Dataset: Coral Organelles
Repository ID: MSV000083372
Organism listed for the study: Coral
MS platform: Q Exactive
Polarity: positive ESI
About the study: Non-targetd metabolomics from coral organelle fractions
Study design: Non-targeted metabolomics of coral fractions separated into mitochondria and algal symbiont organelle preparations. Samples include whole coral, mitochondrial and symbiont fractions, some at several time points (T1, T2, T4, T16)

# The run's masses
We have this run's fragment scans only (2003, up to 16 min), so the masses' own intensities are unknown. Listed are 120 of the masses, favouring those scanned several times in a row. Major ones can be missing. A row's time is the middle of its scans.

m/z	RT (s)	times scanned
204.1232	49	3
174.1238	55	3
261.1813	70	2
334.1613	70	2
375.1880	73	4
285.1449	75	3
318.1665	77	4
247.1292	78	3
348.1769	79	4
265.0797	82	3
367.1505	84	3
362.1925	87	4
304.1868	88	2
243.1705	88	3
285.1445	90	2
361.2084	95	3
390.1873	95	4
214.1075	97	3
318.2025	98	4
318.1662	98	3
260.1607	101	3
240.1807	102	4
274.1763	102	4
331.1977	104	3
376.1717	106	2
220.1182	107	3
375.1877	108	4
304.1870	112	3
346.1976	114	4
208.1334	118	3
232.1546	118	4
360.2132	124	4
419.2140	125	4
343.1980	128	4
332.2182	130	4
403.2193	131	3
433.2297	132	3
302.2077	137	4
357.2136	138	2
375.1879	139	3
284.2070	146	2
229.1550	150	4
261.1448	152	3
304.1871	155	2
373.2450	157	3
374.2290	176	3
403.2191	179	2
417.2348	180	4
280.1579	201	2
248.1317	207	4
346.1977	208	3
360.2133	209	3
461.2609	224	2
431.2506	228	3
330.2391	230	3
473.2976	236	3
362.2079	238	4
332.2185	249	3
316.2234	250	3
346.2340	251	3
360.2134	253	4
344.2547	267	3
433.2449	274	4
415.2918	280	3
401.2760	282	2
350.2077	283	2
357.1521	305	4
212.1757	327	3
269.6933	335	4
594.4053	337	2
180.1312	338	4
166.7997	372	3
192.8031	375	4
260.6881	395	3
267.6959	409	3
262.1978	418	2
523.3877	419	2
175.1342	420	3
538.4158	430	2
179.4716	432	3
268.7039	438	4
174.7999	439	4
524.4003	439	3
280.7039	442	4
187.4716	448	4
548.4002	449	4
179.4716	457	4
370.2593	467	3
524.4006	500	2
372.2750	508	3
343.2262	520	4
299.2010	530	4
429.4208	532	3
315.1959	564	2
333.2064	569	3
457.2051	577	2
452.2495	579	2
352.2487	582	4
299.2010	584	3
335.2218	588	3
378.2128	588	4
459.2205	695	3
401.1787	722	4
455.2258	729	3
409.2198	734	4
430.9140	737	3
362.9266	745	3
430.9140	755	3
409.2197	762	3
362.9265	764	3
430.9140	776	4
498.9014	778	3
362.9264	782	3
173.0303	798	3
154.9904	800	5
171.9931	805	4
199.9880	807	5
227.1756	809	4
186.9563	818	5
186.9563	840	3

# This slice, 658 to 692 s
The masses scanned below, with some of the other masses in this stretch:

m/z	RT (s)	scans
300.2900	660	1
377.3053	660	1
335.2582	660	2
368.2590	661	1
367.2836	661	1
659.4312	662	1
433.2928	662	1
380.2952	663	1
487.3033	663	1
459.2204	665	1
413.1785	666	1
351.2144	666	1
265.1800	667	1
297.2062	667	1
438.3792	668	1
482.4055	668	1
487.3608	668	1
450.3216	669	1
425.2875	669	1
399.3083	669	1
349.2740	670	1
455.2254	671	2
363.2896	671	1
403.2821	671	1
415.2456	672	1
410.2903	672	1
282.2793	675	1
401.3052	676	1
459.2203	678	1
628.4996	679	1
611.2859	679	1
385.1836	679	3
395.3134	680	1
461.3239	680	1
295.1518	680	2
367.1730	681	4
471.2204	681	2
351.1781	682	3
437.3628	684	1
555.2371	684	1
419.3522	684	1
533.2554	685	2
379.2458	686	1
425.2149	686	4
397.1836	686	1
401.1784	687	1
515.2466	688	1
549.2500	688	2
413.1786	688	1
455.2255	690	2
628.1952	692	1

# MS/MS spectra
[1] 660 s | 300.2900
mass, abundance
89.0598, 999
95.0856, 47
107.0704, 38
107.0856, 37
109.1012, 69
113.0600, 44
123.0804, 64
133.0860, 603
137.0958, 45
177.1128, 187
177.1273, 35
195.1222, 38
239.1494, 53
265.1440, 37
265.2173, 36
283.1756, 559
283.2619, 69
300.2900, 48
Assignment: Peaks explained: 137.0958 C9H13O+, 123.0804 C8H11O+, 109.1012 C8H13+, 95.0856 C7H11+. The ion is C18H38NO2+.

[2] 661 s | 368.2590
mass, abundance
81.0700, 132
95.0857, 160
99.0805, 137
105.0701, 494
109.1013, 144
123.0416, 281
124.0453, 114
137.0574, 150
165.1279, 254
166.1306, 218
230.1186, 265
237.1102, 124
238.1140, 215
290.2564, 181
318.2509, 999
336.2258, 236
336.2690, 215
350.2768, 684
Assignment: Fragments with one fitting formula: 165.1279 C11H17O+, 109.1013 C8H13+, 105.0701 C8H9+, 99.0805 C6H11O+, 95.0857 C7H11+.

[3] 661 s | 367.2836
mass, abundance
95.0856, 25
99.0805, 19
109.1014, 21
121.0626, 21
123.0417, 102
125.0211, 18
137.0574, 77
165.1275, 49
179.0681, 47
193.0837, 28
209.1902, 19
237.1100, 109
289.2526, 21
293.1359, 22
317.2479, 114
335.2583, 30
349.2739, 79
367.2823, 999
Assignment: Precursor loses H2O to 349.2739, CH4O to 335.2583. Fragments with one fitting formula: 165.1275 C11H17O+, 109.1014 C8H13+, 99.0805 C6H11O+, 95.0856 C7H11+.

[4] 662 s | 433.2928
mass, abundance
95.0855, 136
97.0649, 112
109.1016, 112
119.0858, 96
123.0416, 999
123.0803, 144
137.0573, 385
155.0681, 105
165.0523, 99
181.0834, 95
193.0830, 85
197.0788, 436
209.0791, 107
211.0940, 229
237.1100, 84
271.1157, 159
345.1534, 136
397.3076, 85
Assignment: Ion formula probably C24H42NaO5+. This scan alone may not settle the call. Estimated probability 0.75.

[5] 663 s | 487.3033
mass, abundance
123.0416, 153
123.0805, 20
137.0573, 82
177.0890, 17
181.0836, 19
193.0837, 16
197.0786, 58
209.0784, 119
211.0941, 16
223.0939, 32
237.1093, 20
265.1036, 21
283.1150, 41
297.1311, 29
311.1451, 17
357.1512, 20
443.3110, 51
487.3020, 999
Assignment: Ranked ion formulas (unconfirmed): C27H44NaO6+, score 0.10. Fragments with one fitting formula: 123.0805 C8H11O+.

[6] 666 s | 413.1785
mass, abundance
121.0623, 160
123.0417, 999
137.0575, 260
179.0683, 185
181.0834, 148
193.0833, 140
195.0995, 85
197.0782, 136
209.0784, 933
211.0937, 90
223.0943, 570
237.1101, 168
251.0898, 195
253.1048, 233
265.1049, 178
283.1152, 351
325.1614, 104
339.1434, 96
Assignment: Ranked ion formulas (unconfirmed): C18H30NaO9+, score 0.34.

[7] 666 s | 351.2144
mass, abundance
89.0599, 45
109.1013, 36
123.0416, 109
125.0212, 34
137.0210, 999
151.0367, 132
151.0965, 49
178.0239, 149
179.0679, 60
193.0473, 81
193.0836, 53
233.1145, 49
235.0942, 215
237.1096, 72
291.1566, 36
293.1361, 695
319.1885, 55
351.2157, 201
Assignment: Ion formula probably C18H32NaO5+. This spectrum alone may not be enough to confirm it. Estimated probability 0.63.

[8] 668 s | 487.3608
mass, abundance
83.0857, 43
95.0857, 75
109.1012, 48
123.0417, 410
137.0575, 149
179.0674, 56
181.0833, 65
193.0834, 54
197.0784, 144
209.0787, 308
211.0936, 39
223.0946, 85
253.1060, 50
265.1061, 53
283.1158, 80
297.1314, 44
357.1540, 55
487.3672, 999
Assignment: Fragments with one fitting formula: 109.1012 C8H13+, 95.0857 C7H11+, 83.0857 C6H11+.

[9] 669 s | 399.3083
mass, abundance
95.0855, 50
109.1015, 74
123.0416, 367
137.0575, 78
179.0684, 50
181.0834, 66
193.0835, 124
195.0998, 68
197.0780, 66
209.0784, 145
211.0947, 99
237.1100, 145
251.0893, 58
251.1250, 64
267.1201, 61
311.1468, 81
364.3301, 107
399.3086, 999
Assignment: C21H44NaO5+; most likely C21H44O5 as [M+Na]+. No structure assigned. Estimated probability 0.84. Likely class: Organooxygen compounds. Another ion of the same compound would help confirm this.

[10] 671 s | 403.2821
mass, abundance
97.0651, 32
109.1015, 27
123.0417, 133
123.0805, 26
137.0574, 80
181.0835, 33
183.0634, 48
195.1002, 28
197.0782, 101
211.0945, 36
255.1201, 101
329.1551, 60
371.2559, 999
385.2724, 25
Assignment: Ion formula probably C23H40NaO4+. This scan alone may not settle the call. Estimated probability 0.69.

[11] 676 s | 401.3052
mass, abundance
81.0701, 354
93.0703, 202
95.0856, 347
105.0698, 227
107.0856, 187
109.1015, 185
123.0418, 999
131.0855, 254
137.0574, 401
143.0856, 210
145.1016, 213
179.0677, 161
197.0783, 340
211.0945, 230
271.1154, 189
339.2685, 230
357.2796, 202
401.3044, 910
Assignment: Fragments with one fitting formula: 145.1016 C11H13+, 131.0855 C10H11+, 105.0698 C8H9+, 95.0856 C7H11+, 81.0701 C6H9+.

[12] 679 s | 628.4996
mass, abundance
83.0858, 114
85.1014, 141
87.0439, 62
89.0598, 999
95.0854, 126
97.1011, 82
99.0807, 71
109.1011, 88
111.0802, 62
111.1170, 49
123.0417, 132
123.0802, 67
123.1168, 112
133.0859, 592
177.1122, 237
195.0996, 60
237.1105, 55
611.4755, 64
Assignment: Fragments: 177.1122 C8H17O4+, 133.0859 C6H13O3+, 89.0598 C4H9O2+. [M+NH4]+ of C32H66O10; a weak lead is CCCCCCCCCCCCCCOCCOCCOCCOCCOCCOCCOCCOCCOCCO or something close to it. Estimated probability 0.65. Likely class: Organooxygen compounds.

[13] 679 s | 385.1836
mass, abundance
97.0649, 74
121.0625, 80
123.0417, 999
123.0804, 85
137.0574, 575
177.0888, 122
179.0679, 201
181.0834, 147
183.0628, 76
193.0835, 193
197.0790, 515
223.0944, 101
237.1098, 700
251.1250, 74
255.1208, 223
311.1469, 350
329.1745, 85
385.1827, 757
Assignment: Ion formula probably C17H30NaO8+. Estimated probability 0.62.

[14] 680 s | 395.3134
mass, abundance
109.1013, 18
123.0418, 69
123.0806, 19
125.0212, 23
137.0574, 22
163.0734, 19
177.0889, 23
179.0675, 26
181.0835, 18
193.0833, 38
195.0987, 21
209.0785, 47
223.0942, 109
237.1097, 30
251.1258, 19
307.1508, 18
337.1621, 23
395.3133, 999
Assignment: Fragments with one fitting formula: 123.0806 C8H11O+, 109.1013 C8H13+.

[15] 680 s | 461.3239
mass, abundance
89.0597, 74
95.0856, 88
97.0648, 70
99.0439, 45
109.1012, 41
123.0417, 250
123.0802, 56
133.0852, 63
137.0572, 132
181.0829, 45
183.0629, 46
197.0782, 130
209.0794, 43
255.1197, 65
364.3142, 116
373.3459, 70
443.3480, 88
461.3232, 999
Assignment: Assigned product ions: 197.0782 C8H14NaO4+, 137.0572 C6H10NaO2+, 123.0417 C5H8NaO2+. Ion formula probably C26H46NaO5+. Estimated probability 0.61.

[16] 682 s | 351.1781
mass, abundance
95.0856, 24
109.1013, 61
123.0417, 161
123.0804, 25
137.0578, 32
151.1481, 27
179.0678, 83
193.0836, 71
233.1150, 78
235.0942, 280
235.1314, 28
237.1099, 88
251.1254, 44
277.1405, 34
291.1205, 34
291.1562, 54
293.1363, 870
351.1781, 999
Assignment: C17H28NaO6+; most likely C17H28O6 as [M+Na]+. No structure assigned. Estimated probability 0.87.

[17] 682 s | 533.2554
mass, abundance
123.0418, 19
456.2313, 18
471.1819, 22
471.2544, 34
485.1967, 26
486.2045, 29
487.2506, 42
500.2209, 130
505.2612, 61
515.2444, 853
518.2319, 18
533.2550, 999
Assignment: C33H33N4O3+; most likely C33H32N4O3 as [M+H]+. No structure assigned. Estimated probability 0.81. Likely class: Tetrapyrroles and derivatives.

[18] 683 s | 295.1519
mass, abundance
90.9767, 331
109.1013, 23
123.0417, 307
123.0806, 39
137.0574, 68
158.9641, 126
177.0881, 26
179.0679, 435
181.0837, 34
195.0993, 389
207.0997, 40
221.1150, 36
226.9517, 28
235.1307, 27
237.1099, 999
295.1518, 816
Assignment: Ion formula probably C14H24NaO5+. Estimated probability 0.58.

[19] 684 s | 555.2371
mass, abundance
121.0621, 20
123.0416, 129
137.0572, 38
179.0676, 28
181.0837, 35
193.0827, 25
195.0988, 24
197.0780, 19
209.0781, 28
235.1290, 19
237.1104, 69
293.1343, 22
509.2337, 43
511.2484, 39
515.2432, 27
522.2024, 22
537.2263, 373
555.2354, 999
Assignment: Comes out with scan 17, and the two masses fit one molecule, C33H32N4O3, as [M+H]+ there and [M+Na]+ here. That would make the ion C33H32N4NaO3+.

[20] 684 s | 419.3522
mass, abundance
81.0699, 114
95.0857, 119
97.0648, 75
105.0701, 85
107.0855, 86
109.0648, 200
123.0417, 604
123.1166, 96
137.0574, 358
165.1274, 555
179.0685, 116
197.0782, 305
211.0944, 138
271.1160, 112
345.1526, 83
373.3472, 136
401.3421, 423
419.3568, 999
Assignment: Precursor loses H2O to 401.3421, CH2O2 to 373.3472. Fragments with one fitting formula: 165.1274 C11H17O+, 123.1166 C9H15+, 109.0648 C7H9O+, 95.0857 C7H11+, 81.0699 C6H9+.

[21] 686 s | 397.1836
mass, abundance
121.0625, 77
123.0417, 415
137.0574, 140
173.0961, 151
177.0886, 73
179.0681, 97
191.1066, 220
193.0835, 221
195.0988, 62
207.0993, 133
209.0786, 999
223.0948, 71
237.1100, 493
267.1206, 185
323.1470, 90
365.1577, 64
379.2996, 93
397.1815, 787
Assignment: Assigned ions: 237.1100 C11H18NaO4+, 209.0786 C9H14NaO4+, 123.0417 C5H8NaO2+. C18H30NaO8+; most likely C18H30O8 as [M+Na]+. No structure assigned. Estimated probability 0.89.

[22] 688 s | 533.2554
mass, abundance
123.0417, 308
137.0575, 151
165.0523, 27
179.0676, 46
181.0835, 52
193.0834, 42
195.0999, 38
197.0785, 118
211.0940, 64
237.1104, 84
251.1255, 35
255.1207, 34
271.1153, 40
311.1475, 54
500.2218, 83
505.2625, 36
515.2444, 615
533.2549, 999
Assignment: C33H33N4O3+; most likely C33H32N4O3 as [M+H]+. No structure assigned. Estimated probability 0.75. Likely class: Tetrapyrroles and derivatives. This scan alone may not settle the call.

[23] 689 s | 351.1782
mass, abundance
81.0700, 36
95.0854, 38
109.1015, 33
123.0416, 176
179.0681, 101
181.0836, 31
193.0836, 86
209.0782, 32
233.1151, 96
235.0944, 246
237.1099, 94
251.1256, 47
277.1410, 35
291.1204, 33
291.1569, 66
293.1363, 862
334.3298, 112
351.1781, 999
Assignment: C17H28NaO6+; most likely C17H28O6 as [M+Na]+. No structure assigned. Estimated probability 0.87.

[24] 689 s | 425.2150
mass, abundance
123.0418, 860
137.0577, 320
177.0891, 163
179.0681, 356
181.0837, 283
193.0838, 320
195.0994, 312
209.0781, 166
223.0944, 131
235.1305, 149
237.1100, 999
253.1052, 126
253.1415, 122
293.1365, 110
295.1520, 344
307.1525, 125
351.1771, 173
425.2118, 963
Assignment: Ranked ion formulas (unconfirmed): C20H34NaO8+, score 0.26.

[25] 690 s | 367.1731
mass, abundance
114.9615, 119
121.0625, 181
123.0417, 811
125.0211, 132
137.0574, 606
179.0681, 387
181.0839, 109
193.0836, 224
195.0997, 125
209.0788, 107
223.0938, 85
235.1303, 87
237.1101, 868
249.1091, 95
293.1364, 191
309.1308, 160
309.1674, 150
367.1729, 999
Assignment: Peaks explained: 237.1101 C11H18NaO4+, 137.0574 C6H10NaO2+, 123.0417 C5H8NaO2+. C17H28NaO7+; most likely C17H28O7 as [M+Na]+. No structure assigned. Estimated probability 0.85.

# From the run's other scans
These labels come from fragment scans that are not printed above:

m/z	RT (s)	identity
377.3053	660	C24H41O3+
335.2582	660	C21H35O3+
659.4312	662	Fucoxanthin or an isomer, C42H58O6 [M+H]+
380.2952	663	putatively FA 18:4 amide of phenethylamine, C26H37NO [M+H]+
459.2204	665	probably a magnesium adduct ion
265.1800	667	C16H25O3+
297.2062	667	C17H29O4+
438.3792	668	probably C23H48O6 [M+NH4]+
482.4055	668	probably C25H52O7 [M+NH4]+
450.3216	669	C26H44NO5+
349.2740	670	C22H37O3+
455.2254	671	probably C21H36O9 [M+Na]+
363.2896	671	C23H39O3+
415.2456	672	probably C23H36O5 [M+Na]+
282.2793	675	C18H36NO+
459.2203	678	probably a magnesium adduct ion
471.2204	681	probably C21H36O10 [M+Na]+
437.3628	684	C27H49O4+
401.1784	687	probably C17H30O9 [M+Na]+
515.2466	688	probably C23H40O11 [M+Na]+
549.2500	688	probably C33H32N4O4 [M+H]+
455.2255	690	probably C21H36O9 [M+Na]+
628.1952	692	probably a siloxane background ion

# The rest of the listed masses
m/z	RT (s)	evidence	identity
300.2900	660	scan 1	probably C18H38NO2+
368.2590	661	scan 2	no label
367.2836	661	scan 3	no label
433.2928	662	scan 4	tentatively C24H42NaO5+
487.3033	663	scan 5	no label
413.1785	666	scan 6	no label
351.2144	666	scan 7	tentatively C18H32NaO5+
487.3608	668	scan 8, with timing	probably [M+Na]+ of the molecule that gives 482.4055 (C25H52O7)
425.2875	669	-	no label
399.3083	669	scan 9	probably C21H44O5 [M+Na]+
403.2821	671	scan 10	tentatively C23H40NaO4+
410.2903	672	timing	probably [M+NH4]+ of the molecule that gives 415.2456 (C23H36O5)
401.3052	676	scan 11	no label
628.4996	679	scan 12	tentatively CCCCCCCCCCCCCCOCCOCCOCCOCCOCCOCCOCCOCCOCCO or an isomer, C32H66O10 [M+NH4]+, usually a lab contaminant
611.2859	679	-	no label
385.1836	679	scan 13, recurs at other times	tentatively C17H30NaO8+ (perhaps background, or a peak's tail)
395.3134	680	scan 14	no label
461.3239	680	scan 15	tentatively C26H46NaO5+
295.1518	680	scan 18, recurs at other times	tentatively C14H24NaO5+ (perhaps background, or a peak's tail)
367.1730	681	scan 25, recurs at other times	probably C17H28O7 [M+Na]+ (perhaps background, or a peak's tail)
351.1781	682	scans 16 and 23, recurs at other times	probably C17H28O6 [M+Na]+ (perhaps background, or a peak's tail)
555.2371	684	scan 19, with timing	probably [M+Na]+ of the molecule that gives 533.2554 (C33H32N4O3)
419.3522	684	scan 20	no label
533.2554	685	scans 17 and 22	probably C33H32N4O3 [M+H]+
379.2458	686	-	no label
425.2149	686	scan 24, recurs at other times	no label (perhaps background, or a peak's tail)
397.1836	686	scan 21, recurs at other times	probably C18H30O8 [M+Na]+ (perhaps background, or a peak's tail)
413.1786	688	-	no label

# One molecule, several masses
- At 668 s, 2 masses probably come from one molecule, C25H52O7: 482.4055 [M+NH4]+ and 487.3608 [M+Na]+.
- At 672 s, 2 masses probably come from one molecule, C23H36O5: 415.2456 [M+Na]+ and 410.2903 [M+NH4]+.
- At 685 s, 2 masses probably come from one molecule, C33H32N4O3: 533.2554 [M+H]+ and 555.2371 [M+Na]+.